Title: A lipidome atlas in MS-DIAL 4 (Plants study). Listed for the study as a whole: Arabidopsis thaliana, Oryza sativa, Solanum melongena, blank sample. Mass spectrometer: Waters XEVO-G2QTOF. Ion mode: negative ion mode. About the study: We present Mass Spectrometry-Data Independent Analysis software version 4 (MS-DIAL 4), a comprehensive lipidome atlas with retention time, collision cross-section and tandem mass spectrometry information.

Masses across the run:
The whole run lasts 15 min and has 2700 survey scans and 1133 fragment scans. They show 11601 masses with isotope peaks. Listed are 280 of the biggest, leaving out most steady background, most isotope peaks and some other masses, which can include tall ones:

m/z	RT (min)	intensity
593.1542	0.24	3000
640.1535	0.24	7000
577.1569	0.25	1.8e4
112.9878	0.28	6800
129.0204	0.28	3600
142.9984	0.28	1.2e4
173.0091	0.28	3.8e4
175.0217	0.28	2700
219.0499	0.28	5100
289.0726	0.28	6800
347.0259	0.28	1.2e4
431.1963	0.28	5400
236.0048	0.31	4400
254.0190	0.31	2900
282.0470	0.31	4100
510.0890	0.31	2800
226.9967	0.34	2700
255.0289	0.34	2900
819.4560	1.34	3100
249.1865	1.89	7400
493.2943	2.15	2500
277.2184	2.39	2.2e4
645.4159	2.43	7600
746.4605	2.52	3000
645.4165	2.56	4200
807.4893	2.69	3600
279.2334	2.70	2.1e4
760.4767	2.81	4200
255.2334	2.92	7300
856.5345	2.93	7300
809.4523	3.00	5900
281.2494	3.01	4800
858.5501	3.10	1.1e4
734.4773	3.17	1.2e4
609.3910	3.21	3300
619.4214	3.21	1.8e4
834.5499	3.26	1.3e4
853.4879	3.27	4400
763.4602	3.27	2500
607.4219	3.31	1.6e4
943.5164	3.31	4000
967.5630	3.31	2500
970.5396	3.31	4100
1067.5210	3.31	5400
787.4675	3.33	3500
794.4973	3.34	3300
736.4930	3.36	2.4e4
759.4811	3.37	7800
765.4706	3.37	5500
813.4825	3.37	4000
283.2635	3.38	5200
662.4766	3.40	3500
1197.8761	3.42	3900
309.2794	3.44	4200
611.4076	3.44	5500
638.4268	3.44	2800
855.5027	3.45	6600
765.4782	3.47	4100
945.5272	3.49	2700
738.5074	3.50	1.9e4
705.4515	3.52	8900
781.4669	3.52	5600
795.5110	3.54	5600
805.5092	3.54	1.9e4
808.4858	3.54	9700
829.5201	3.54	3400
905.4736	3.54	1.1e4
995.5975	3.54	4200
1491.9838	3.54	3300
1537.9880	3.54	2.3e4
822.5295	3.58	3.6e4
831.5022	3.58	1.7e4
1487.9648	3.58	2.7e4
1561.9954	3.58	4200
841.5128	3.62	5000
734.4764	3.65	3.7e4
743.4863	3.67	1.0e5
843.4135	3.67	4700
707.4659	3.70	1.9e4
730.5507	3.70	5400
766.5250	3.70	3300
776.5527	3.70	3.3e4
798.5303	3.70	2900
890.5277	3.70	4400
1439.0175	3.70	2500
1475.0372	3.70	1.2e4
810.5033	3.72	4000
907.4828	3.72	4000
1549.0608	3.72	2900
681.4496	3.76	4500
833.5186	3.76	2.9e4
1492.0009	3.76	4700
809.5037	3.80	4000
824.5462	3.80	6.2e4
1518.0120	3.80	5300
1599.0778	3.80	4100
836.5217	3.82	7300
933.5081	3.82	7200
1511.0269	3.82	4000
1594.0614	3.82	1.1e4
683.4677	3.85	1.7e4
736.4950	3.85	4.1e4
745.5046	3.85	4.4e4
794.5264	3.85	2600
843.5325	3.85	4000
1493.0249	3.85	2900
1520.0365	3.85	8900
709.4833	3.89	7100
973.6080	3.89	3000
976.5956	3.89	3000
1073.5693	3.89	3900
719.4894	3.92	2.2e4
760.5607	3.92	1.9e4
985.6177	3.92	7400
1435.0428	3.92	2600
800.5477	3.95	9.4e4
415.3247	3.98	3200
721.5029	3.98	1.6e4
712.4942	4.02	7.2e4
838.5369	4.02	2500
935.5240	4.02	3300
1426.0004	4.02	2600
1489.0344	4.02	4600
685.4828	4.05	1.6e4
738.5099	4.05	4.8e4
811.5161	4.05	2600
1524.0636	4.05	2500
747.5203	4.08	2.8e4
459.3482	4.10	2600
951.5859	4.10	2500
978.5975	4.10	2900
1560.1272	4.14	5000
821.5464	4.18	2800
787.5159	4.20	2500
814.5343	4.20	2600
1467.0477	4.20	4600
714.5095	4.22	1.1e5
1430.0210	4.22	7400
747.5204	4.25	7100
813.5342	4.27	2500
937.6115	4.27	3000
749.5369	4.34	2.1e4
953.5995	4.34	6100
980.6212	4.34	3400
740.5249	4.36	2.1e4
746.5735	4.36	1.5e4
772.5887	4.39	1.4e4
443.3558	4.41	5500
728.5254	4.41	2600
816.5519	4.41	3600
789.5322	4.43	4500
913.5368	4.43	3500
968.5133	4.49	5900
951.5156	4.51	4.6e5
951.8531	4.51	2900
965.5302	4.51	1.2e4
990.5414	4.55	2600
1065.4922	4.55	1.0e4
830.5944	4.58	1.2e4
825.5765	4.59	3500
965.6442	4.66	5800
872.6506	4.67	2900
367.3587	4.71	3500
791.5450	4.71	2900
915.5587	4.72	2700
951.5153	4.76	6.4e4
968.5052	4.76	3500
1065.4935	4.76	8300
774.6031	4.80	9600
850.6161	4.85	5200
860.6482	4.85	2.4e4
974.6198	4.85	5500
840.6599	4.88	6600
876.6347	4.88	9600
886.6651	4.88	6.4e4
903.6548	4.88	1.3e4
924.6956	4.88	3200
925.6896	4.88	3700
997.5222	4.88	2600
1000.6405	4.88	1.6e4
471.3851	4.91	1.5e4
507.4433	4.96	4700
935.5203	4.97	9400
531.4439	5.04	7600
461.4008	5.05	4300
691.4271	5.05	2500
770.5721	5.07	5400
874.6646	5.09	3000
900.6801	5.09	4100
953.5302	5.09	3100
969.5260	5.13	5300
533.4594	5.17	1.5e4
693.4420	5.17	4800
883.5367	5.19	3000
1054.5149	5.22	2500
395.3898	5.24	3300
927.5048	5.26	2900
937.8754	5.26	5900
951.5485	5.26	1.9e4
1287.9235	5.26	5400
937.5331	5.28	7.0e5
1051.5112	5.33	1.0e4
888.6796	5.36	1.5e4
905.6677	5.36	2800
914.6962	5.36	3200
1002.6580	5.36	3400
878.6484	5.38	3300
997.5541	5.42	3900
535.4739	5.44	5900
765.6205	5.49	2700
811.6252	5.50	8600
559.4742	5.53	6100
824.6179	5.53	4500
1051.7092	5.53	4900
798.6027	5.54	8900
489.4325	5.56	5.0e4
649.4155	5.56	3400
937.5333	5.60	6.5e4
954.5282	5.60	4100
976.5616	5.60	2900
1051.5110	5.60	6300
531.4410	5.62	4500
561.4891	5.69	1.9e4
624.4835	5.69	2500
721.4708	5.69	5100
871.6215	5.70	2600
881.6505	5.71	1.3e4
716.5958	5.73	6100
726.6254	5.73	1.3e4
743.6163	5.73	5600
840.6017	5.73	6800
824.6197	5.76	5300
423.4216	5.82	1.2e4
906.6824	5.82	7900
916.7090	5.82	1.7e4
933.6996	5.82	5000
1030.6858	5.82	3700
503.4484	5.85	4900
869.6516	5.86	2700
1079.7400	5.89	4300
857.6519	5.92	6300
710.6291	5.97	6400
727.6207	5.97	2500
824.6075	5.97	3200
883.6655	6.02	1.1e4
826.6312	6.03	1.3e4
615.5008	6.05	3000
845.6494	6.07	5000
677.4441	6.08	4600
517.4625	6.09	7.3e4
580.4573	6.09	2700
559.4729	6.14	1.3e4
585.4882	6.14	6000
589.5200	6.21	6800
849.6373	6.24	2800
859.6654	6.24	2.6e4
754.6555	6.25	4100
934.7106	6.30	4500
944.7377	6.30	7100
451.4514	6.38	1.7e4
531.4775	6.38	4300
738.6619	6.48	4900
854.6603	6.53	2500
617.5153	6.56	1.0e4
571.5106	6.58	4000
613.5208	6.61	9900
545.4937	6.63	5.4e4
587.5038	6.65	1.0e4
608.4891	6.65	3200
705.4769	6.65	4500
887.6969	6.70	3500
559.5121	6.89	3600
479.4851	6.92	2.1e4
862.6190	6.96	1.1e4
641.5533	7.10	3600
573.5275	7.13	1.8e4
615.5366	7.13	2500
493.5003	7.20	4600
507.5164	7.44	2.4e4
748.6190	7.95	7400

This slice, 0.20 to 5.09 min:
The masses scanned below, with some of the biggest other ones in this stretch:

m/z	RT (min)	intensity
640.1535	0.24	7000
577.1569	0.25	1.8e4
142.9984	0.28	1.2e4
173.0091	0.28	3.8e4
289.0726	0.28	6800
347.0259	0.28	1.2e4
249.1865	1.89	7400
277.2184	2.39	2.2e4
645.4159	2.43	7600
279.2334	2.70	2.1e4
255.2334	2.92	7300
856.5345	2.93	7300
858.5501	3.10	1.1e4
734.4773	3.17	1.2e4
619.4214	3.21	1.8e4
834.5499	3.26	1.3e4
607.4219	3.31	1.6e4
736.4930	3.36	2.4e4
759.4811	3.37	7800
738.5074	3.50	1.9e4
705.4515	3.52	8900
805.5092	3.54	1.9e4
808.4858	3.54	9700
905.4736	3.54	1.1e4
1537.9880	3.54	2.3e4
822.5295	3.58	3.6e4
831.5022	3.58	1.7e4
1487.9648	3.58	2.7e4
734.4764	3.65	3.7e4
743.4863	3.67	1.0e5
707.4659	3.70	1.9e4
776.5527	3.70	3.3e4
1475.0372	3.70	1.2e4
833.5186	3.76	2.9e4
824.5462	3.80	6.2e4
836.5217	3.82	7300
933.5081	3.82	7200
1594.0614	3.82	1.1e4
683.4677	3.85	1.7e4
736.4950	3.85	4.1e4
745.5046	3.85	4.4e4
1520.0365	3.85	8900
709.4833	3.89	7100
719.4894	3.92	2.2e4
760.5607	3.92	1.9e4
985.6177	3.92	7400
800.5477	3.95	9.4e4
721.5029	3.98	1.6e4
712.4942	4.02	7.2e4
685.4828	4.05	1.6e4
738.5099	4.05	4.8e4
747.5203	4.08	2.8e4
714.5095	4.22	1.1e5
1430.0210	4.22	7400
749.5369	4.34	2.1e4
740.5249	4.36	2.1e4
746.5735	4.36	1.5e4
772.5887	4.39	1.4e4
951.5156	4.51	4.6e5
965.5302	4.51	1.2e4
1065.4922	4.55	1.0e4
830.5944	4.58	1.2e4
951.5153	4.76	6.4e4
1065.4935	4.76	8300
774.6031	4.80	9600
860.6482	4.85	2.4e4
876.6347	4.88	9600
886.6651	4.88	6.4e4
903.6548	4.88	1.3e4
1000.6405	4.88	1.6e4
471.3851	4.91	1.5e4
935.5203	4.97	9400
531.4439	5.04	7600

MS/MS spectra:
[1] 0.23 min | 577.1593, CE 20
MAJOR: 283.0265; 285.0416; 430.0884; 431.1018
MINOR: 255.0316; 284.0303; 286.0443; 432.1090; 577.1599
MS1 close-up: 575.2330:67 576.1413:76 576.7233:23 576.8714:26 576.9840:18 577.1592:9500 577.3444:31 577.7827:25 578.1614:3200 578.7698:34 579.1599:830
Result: Neutral formula C27H30O14 ([M-H]-); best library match Kaempferitrin, SMILES CC1OC(Oc2cc(O)c3c(=O)c(OC4OC(C)C(O)C(O)C4O)c(-c4ccc(O)cc4)oc3c2)C(O)C(O)C1O. Stereochemistry is not determined. (Flavonoids).
Fragment ions: 285.0416: C15H9O6-; 431.1018: C21H19O10-; 577.1599: C27H29O14- precursor

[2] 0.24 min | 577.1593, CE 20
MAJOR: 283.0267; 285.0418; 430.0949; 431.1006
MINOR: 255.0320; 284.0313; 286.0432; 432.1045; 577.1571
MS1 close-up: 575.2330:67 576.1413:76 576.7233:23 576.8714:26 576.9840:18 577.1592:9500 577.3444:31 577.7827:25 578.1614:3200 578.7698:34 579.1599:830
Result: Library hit: Kaempferitrin; C27H30O14; [M-H]-; CC1OC(Oc2cc(O)c3c(=O)c(OC4OC(C)C(O)C(O)C4O)c(-c4ccc(O)cc4)oc3c2)C(O)C(O)C1O. Isomers are not excluded. (Phenylpropanoids and polyketides / Flavonoids).
Fragment ions: 285.0418: C15H9O6-; 431.1006: C21H19O10-; 577.1571: C27H29O14- precursor

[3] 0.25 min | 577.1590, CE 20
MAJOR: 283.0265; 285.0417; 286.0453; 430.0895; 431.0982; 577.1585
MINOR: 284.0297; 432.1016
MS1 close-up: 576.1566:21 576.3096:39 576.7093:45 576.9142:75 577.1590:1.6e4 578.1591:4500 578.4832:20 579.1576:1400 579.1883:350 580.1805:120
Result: Kaempferitrin, C27H30O14, [M-H]-, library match (level 2). SMILES CC1OC(Oc2cc(O)c3c(=O)c(OC4OC(C)C(O)C(O)C4O)c(-c4ccc(O)cc4)oc3c2)C(O)C(O)C1O Stereochemistry is not determined. Belongs to Phenylpropanoids and polyketides > Flavonoids.
Fragment ions: 285.0417: C15H9O6-; 431.0982: C21H19O10-; 577.1585: C27H29O14- precursor

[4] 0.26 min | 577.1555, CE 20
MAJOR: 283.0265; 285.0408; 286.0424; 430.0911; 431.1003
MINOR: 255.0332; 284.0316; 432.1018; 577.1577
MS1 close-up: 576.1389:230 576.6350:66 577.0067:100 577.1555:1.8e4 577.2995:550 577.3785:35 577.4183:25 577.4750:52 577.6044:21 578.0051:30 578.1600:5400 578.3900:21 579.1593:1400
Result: [M-H]- of Kaempferitrin (C27H30O14); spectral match. C1(C)OC(Oc2c(-c3ccc(O)cc3)oc3cc(OC4OC(C)C(O)C(O)C4O)cc(O)c3c2=O)C(O)C(O)C1O A positional isomer or stereoisomer could give the same spectrum. Compound class: Phenylpropanoids and polyketides / Flavonoids.
Fragment ions: 285.0408: C15H9O6-; 431.1003: C21H19O10-; 577.1577: C27H29O14- precursor

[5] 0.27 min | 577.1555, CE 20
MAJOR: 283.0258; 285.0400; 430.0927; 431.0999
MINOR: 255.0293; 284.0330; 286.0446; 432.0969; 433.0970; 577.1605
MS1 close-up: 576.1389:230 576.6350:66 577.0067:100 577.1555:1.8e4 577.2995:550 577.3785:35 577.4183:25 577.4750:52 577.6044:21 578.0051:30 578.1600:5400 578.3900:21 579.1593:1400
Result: Level 2: Kaempferitrin | C27H30O14 | [M-H]- | CC1OC(Oc2cc(O)c3c(=O)c(OC4OC(C)C(O)C(O)C4O)c(-c4ccc(O)cc4)oc3c2)C(O)C(O)C1O A positional isomer or stereoisomer could give the same spectrum. Belongs to Flavonoids.
Fragment ions: 285.0400: C15H9O6-; 431.0999: C21H19O10-; 577.1605: C27H29O14- precursor

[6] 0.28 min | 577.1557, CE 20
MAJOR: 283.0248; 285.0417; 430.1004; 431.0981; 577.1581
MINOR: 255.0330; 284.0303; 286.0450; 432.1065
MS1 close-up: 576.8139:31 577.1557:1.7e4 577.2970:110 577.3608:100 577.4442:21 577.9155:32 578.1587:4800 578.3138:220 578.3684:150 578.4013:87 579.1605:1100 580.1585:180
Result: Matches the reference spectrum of Kaempferitrin. Formula C27H30O14, ion [M-H]-, structure CC1OC(Oc2cc(O)c3c(=O)c(OC4OC(C)C(O)C(O)C4O)c(-c4ccc(O)cc4)oc3c2)C(O)C(O)C1O. Stereochemistry is not determined. (Phenylpropanoids and polyketides / Flavonoids).
Fragment ions: 285.0417: C15H9O6-; 431.0981: C21H19O10-; 577.1581: C27H29O14- precursor

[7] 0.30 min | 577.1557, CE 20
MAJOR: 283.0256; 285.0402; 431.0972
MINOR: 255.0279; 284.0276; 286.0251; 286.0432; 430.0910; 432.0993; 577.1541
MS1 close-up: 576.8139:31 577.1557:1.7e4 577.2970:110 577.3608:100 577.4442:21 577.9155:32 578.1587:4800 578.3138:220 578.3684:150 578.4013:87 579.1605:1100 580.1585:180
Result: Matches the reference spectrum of Kaempferitrin. Formula C27H30O14, ion [M-H]-, structure CC1OC(Oc2cc(O)c3c(=O)c(OC4OC(C)C(O)C(O)C4O)c(-c4ccc(O)cc4)oc3c2)C(O)C(O)C1O. A positional isomer or stereoisomer could give the same spectrum. (Phenylpropanoids and polyketides / Flavonoids).
Fragment ions: 285.0402: C15H9O6-; 431.0972: C21H19O10-; 577.1541: C27H29O14- precursor

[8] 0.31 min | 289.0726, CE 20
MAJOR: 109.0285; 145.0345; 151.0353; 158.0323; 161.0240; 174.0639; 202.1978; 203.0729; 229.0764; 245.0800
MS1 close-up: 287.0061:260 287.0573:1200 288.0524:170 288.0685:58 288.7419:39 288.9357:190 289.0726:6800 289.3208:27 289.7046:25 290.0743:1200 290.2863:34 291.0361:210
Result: Ion formula probably C15H13O6-. May be an in-source fragment.
Fragment ions: 109.0285: C6H5O2-; 161.0240: C9H5O3-; 203.0729: C12H11O3-; 245.0800: C14H13O4-

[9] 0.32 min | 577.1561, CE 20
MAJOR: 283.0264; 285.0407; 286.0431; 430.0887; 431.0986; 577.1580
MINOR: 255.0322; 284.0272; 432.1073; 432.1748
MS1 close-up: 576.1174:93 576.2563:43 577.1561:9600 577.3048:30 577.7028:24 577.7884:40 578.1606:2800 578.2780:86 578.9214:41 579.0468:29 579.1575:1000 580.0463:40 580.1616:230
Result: C27H30O14, seen as [M-H]-. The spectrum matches Kaempferitrin, CC1OC(Oc2cc(O)c3c(=O)c(OC4OC(C)C(O)C(O)C4O)c(-c4ccc(O)cc4)oc3c2)C(O)C(O)C1O (MSI level 2). Stereochemistry is not determined. Belongs to Flavonoids.
Fragment ions: 285.0407: C15H9O6-; 431.0986: C21H19O10-; 577.1580: C27H29O14- precursor

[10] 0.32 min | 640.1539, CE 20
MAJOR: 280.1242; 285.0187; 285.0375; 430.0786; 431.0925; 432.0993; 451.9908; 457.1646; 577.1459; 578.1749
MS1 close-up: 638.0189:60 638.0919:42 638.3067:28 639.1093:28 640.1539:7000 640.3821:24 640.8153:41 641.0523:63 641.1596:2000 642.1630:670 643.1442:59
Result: Elutes with scan 1, and together they fit one molecule, C27H30O14, as [M-H]- there and [M+NO3]- here. Going by this scan only: Tentative formulas, best first: C24H34NO17S- 0.19. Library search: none.

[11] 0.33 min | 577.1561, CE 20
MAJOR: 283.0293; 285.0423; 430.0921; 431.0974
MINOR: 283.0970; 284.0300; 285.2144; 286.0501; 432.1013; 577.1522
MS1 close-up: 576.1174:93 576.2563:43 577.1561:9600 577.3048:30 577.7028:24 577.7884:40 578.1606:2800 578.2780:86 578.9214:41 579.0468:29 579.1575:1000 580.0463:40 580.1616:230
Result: Level 2: Kaempferitrin | C27H30O14 | [M-H]- | CC1OC(Oc2cc(O)c3c(=O)c(OC4OC(C)C(O)C(O)C4O)c(-c4ccc(O)cc4)oc3c2)C(O)C(O)C1O No standard was run, so an isomer is possible. Belongs to Flavonoids.
Fragment ions: 285.0423: C15H9O6-; 431.0974: C21H19O10-; 577.1522: C27H29O14- precursor

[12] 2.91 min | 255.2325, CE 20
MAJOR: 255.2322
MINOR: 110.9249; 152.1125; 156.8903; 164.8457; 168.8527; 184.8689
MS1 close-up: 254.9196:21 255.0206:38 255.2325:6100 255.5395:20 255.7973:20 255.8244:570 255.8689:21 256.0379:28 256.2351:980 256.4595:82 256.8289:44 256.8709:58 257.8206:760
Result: Ion formula probably C16H31O2-. A better scan would help confirm this.

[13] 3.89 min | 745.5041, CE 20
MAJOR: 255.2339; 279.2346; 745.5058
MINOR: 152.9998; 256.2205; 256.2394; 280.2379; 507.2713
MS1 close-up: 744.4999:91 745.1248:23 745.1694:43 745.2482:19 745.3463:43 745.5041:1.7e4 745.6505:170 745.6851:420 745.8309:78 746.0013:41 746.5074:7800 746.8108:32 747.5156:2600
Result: C40H74O10P-; most likely C40H75O10P as [M-H]-. No structure assigned. Likely class: Glycerophospholipids.
Fragment ions: 255.2339: C16H31O2-; 279.2346: C18H31O2-; 507.2713: C24H44O9P-; 745.5058: C40H74O10P- precursor

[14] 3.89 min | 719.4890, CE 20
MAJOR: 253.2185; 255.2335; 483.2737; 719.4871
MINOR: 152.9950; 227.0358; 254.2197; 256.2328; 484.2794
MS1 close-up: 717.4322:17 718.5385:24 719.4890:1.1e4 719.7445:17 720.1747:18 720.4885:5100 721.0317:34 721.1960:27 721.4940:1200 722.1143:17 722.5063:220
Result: PG 16:0_16:1, C38H73O10P, [M-H]-; phosphatidylglycerol (or its isomer BMP) by its class-specific fragments.
Fragment ions: 152.9950: C3H6O5P-; 227.0358: C13H7O4-; 253.2185: C16H29O2-; 255.2335: C16H31O2-; 483.2737: C22H44O9P-; 719.4871: C38H72O10P- precursor

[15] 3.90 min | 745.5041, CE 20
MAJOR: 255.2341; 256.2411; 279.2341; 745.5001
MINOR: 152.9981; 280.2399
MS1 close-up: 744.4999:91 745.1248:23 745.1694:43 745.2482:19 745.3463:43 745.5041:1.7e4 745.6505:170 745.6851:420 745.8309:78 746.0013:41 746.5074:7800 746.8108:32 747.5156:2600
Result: C40H74O10P-; most likely C40H75O10P as [M-H]-. No structure assigned. Likely class: Glycerophospholipids.
Fragment ions: 255.2341: C16H31O2-; 279.2341: C18H31O2-; 745.5001: C40H74O10P- precursor

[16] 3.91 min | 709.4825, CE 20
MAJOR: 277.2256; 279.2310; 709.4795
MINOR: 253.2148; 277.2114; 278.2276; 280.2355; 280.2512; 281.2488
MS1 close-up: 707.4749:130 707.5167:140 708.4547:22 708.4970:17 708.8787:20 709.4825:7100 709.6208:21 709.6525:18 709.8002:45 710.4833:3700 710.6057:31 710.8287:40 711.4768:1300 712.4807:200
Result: C40H70O8P-; most likely C40H71O8P as [M-H]-. No structure assigned. Likely class: Glycerophospholipids.
Structure candidates for C40H71O8P [M-H]-, most likely first: CCCCCC=CCC=CCCCCCCCC(=O)OCC(COP(=O)(O)OC)OC(=O)CCCCCCCC=CCC=CCCCCC 0.22; CCCCC=CCC=CCCCCCCCC(=O)OCC(COP(=O)(O)OCC)OC(=O)CCCCCCCC=CCC=CCCCCC 0.20; CCC=CCC=CCC=CCCCCCCCC(=O)OC(COC(=O)CCCCCCCC=CCCCCCCCC)COP(=O)(O)OC 0.11; CCCC=CCC=CCCCCCCCC(=O)OCC(COP(=O)(O)OCCC)OC(=O)CCCCCCCC=CCC=CCCCCC 0.03; not listed 0.44
Fragment ions: 279.2310: C18H31O2-; 281.2488: C18H33O2-; 709.4795: C40H70O8P- precursor

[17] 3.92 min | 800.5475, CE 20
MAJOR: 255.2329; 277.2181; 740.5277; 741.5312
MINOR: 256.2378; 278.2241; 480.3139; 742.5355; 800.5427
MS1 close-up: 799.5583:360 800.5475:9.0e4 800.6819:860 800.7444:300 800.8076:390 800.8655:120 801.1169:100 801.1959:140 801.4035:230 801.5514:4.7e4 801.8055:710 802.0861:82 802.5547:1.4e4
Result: Level 3: PC 16:0_18:3 | C42H78NO8P | [M+HCOO]-. Chain lengths come from the fragments; sn-positions and double-bond positions are open.
Fragment ions: 255.2329: C16H31O2-; 277.2181: C18H29O2-; 800.5427: C43H79NO10P- precursor

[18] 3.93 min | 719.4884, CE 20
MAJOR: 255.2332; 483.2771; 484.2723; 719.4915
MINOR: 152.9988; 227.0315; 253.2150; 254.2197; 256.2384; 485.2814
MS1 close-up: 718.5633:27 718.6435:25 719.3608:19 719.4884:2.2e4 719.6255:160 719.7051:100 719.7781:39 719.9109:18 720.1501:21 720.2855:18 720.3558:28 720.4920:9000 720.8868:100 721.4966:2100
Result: C38H72O10P-; most likely C38H73O10P as [M-H]-. No structure assigned. Likely class: Glycerophospholipids.
Fragment ions: 227.0315: C6H12O7P-; 253.2150: C16H29O2-; 255.2332: C16H31O2-; 483.2771: C22H44O9P-; 719.4915: C38H72O10P- precursor

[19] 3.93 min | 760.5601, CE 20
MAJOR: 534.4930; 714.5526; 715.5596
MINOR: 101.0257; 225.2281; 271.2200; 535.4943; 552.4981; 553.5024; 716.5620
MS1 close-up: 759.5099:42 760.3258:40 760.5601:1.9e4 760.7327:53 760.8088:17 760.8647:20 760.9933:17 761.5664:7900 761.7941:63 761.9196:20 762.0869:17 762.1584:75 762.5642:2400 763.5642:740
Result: Ion formula C41H78NO11-; adduct and structure open. A better scan would help confirm this.
Fragment ions: 101.0257: C4H5O3-; 534.4930: C34H64NO3-; 552.4981: C34H66NO4-; 553.5024: C38H65O2-; 714.5526: C40H76NO9-

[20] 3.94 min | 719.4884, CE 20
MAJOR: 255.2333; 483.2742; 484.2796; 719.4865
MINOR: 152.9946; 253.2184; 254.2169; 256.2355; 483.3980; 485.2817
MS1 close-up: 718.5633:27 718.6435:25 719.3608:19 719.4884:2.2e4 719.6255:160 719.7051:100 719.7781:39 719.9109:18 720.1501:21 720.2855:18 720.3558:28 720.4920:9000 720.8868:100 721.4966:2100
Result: The fragments point to phosphatidylglycerol (or its isomer BMP): PG 16:0_16:1, C38H73O10P, [M-H]-.
Fragment ions: 152.9946: C3H6O5P-; 253.2184: C16H29O2-; 255.2333: C16H31O2-; 483.2742: C22H44O9P-; 483.3980: C29H56O3P-; 719.4865: C38H72O10P- precursor

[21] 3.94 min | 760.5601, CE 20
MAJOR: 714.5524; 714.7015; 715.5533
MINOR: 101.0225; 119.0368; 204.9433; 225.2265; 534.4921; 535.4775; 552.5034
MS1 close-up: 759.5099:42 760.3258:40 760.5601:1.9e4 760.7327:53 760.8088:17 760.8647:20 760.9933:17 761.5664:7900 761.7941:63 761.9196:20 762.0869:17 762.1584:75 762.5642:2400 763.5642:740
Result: Ion formula C41H78NO11-; adduct and structure open. Likely class: Sphingolipids.
Fragment ions: 534.4921: C34H64NO3-; 535.4775: C34H63O4-; 552.5034: C34H66NO4-; 714.5524: C40H76NO9-

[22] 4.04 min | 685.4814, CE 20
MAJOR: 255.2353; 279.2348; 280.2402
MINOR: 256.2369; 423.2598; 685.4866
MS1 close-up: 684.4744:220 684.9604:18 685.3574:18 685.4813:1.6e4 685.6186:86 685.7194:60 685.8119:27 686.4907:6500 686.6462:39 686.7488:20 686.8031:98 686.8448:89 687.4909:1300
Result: C38H70O8P-; most likely C38H71O8P as [M-H]-. No structure assigned. Likely class: Glycerophospholipids.
Structure candidates for C38H71O8P [M-H]-, most likely first: CCCCCC=CCC=CCCCCCCCC(=O)OCC(COP(=O)(O)OC)OC(=O)CCCCCCCCCCCCCCC (in silico) 0.13; CCCCCCC=CCCCCCCCC(=O)OCC(COP(=O)(O)OC)OC(=O)CCCCCCCC=CCCCCCCCC 0.11; CCCCCCCC=CCCCCCCCC(=O)OCC(COP(=O)(O)OC)OC(=O)CCCCCCCC=CCCCCCCC 0.04; not listed 0.72
Fragment ions: 279.2348: C18H31O2-; 685.4866: C38H70O8P- precursor

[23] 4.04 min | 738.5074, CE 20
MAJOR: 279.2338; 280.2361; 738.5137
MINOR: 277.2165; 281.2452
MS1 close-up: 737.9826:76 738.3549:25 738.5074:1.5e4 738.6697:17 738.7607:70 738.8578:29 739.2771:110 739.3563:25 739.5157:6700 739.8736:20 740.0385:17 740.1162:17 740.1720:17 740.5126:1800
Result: phosphatidylethanolamine; PE 18:2_18:2; C41H74NO8P; [M-H]-.
Fragment ions: 277.2165: C18H29O2-; 279.2338: C18H31O2-; 738.5137: C41H73NO8P- precursor

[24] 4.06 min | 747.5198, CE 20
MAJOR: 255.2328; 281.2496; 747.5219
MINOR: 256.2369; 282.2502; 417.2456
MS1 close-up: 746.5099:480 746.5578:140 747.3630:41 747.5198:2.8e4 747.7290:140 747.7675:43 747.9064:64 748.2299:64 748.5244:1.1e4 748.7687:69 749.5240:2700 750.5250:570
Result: Ion formula probably C40H76O10P-.
Fragment ions: 255.2328: C16H31O2-; 281.2496: C18H33O2-; 747.5219: C40H76O10P- precursor

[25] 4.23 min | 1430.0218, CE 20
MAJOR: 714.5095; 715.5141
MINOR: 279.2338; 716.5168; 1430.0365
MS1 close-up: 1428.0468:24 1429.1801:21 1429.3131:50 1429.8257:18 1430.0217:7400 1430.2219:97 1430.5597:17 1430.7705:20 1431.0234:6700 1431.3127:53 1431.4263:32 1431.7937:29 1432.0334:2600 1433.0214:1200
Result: Ion formula C78H147N2O16P2-; adduct and structure open. Another ion of the same compound would help confirm this. Much of the strong signal is not assigned to this ion.

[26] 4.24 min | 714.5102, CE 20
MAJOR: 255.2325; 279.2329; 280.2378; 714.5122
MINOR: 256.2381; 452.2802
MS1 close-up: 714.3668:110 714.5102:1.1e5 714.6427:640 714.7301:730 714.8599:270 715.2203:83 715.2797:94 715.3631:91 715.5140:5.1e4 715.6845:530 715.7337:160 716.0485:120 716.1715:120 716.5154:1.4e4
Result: phosphatidylethanolamine; PE 16:0_18:2; C39H74NO8P; [M-H]-.
Fragment ions: 255.2325: C16H31O2-; 279.2329: C18H31O2-; 452.2802: C21H43NO7P-; 714.5122: C39H73NO8P- precursor

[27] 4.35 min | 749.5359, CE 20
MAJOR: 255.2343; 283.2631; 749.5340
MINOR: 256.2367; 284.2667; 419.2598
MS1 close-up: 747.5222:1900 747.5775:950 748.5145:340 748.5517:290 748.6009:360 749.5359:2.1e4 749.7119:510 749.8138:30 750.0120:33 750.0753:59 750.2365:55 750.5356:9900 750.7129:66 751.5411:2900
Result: C40H78O10P-; most likely C40H79O10P as [M-H]-. No structure assigned. Likely class: Glycerophospholipids.
Fragment ions: 255.2343: C16H31O2-; 283.2631: C18H35O2-; 419.2598: C21H40O6P-; 749.5340: C40H78O10P- precursor

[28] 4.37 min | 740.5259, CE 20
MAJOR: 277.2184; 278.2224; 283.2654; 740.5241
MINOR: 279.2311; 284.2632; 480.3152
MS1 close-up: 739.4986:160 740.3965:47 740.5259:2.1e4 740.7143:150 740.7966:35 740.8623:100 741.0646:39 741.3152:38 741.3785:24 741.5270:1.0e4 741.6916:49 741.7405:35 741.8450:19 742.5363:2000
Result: Lipid: PE 18:0_18:3 (C41H76NO8P, [M-H]-).
Fragment ions: 277.2184: C18H29O2-; 279.2311: C18H31O2-; 283.2654: C18H35O2-; 740.5241: C41H75NO8P- precursor

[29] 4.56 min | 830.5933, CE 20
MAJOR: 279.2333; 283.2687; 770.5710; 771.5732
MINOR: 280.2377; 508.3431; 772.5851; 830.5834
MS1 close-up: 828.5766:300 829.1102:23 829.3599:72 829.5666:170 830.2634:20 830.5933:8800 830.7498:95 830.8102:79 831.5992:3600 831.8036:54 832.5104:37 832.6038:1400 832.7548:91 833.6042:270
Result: C45H85NO10P-; most likely C44H84NO8P as [M+HCOO]-. No structure assigned. Likely class: Glycerophospholipids.
Fragment ions: 279.2333: C18H31O2-; 508.3431: C25H51NO7P-; 770.5710: C43H81NO8P-; 772.5851: C43H83NO8P-; 830.5834: C45H85NO10P- precursor

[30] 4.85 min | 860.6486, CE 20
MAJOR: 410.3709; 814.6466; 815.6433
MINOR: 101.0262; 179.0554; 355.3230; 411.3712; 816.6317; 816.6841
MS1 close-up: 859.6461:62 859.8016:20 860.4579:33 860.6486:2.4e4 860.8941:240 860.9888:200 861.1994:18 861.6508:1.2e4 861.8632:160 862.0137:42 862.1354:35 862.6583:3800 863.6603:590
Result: Ion formula C47H90NO12-; adduct and structure open.
Fragment ions: 179.0554: C6H11O6-; 355.3230: C22H43O3-; 814.6466: C46H88NO10-

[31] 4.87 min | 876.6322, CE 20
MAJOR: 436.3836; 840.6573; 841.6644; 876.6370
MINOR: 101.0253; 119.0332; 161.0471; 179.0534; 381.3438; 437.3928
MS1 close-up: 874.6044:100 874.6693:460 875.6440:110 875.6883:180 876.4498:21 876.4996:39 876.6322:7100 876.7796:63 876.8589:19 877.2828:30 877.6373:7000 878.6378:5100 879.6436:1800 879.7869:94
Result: Tentatively the lipid HexCer 42:2;O4 (C48H91NO10, [M+Cl]-).
Fragment ions: 101.0253: C4H5O3-; 437.3928: C29H54Cl-; 840.6573: C48H90NO10-; 876.6370: C48H91ClNO10- precursor

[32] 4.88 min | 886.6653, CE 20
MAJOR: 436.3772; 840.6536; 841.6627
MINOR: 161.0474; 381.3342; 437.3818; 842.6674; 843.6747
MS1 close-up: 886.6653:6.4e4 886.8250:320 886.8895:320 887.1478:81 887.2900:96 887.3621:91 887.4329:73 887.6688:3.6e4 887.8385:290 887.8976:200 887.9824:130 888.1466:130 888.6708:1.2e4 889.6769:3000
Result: Elutes with scan 31, and the two masses fit one molecule, C48H91NO10, as [M+Cl]- there and [M+HCOO]- here. That would make the ion C49H92NO12-.
Fragment ions: 381.3342: C24H45O3-; 436.3772: C27H50NO3-; 840.6536: C48H90NO10-

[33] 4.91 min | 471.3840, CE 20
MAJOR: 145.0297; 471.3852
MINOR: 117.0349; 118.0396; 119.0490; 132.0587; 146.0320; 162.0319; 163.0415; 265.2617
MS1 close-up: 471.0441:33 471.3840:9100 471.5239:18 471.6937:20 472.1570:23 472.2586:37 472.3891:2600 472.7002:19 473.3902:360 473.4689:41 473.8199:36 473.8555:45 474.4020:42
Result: [M-H]- of C31H52O3; probably docosyl 3-(4-hydroxyphenyl)prop-2-enoate, CCCCCCCCCCCCCCCCCCCCCCOC(=O)C=Cc1ccc(O)cc1 or a near isomer. Likely class: Cinnamic acids and derivatives.
Fragment ions: 117.0349: C8H5O-; 119.0490: C8H7O-; 145.0297: C9H5O2-; 471.3852: C31H51O3- precursor

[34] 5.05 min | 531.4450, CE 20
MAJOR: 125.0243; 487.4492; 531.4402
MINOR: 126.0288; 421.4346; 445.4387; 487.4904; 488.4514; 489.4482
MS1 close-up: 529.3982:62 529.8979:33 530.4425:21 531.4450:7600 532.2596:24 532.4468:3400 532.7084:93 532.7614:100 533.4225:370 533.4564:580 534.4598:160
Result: C34H59O4-; most likely C34H60O4 as [M-H]-. No structure assigned. A better scan would help confirm this.
Structure candidates for C34H60O4 [M-H]-, most likely first: CCCCCCCCCCCCCCCCCCCCCCCCCCCC(=O)c1c(O)cc(O)cc1O (in silico) 0.11; CCCCCCCCCCCCCCCCCCCCCCCCCCCC(=O)Oc1cc(O)cc(O)c1 (in silico) 0.06; not listed 0.83
Fragment ions: 125.0243: C6H5O3-; 445.4387: C31H57O-; 487.4492: C33H59O2-; 531.4402: C34H59O4- precursor

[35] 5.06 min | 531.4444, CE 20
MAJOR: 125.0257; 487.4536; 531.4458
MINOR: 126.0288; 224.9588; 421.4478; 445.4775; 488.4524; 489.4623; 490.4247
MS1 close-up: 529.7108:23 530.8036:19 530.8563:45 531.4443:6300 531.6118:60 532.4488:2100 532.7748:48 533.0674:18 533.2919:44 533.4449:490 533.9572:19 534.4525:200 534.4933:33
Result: C34H59O4-; most likely C34H60O4 as [M-H]-. No structure assigned. A better scan would help confirm this.
Structure candidates for C34H60O4 [M-H]-, most likely first: CCCCCCCCCCCCCCCCCCCCCCCCCCCC(=O)c1c(O)cc(O)cc1O (in silico) 0.11; CCCCCCCCCCCCCCCCCCCCCCCCCCCC(=O)Oc1cc(O)cc(O)c1 (in silico) 0.06; not listed 0.83
Fragment ions: 125.0257: C6H5O3-; 487.4536: C33H59O2-; 531.4458: C34H59O4- precursor

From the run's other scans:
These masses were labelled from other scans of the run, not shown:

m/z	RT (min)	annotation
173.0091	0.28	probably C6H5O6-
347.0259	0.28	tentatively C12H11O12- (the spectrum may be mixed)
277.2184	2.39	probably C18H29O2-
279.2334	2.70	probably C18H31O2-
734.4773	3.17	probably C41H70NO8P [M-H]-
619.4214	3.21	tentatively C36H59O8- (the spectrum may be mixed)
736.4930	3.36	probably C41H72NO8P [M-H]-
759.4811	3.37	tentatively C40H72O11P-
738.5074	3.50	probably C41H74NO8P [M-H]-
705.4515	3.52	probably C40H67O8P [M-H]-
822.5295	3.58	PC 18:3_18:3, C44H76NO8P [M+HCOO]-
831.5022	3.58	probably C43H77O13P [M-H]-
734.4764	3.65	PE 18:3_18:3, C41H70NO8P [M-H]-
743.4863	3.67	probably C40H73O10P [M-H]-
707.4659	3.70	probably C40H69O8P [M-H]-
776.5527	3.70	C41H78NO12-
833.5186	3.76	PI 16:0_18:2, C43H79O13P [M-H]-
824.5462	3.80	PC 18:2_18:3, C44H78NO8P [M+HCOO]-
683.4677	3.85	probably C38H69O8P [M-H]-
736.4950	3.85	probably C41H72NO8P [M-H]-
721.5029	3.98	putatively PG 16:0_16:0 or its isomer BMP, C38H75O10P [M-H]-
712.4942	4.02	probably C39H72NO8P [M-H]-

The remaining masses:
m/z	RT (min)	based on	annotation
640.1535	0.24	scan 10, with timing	probably [M+NO3]- of the molecule that gives 577.1569 (putatively Kaempferitrin or an isomer)
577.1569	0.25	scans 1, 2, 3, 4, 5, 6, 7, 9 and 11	putatively Kaempferitrin or an isomer, C27H30O14 [M-H]-
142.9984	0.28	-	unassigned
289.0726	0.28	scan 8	tentatively C15H13O6-
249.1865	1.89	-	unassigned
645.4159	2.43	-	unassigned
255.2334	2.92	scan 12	tentatively C16H31O2-
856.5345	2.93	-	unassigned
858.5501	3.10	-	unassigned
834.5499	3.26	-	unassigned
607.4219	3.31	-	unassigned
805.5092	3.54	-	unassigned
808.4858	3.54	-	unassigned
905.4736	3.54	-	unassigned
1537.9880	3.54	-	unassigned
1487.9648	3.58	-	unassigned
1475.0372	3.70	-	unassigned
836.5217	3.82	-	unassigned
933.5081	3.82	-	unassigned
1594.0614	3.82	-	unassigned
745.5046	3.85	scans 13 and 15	probably C40H75O10P [M-H]-
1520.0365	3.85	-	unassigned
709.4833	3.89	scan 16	probably C40H71O8P [M-H]-
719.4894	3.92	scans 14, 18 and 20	PG 16:0_16:1 or its isomer BMP, C38H73O10P [M-H]-
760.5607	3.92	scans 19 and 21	probably C41H78NO11-
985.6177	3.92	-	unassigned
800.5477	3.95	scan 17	PC 16:0_18:3, C42H78NO8P [M+HCOO]-
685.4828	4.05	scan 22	probably C38H71O8P [M-H]-
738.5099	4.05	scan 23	PE 18:2_18:2, C41H74NO8P [M-H]-
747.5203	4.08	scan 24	tentatively C40H76O10P-
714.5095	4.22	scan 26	PE 16:0_18:2, C39H74NO8P [M-H]-
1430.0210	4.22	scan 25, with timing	probably [2M-H]- of the molecule that gives 714.5095 (PE 16:0_18:2)
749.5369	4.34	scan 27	probably C40H79O10P [M-H]-
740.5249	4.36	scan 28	PE 18:0_18:3, C41H76NO8P [M-H]-
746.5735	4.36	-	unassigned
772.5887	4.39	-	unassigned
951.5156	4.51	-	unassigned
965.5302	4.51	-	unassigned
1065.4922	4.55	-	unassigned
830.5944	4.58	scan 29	probably C44H84NO8P [M+HCOO]-
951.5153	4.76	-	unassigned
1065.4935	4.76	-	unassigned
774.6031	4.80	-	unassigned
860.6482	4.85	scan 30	C47H90NO12-
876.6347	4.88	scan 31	tentatively HexCer 42:2;O4, C48H91NO10 [M+Cl]-
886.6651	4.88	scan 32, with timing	probably [M+HCOO]- of the molecule that gives 876.6347 (tentatively HexCer 42:2;O4)
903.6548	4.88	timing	probably [M+NO3]- of the molecule that gives 876.6347 (tentatively HexCer 42:2;O4)
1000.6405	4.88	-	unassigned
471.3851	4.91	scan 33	likely docosyl 3-(4-hydroxyphenyl)prop-2-enoate or an isomer, C31H52O3 [M-H]-
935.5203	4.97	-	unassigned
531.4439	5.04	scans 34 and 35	probably C34H60O4 [M-H]-

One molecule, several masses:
- At 0.25 min, 2 masses probably come from one molecule, putatively Kaempferitrin or an isomer (C27H30O14): 577.1569 [M-H]- and 640.1535 [M+NO3]-.
- At 4.22 min, 2 masses probably come from one molecule, PE 16:0_18:2 (C39H74NO8P): 714.5095 [M-H]- and 1430.0210 [2M-H]-.
- At 4.88 min, 3 masses probably come from one molecule, tentatively HexCer 42:2;O4 (C48H91NO10): 876.6347 [M+Cl]-, 886.6651 [M+HCOO]- and 903.6548 [M+NO3]-.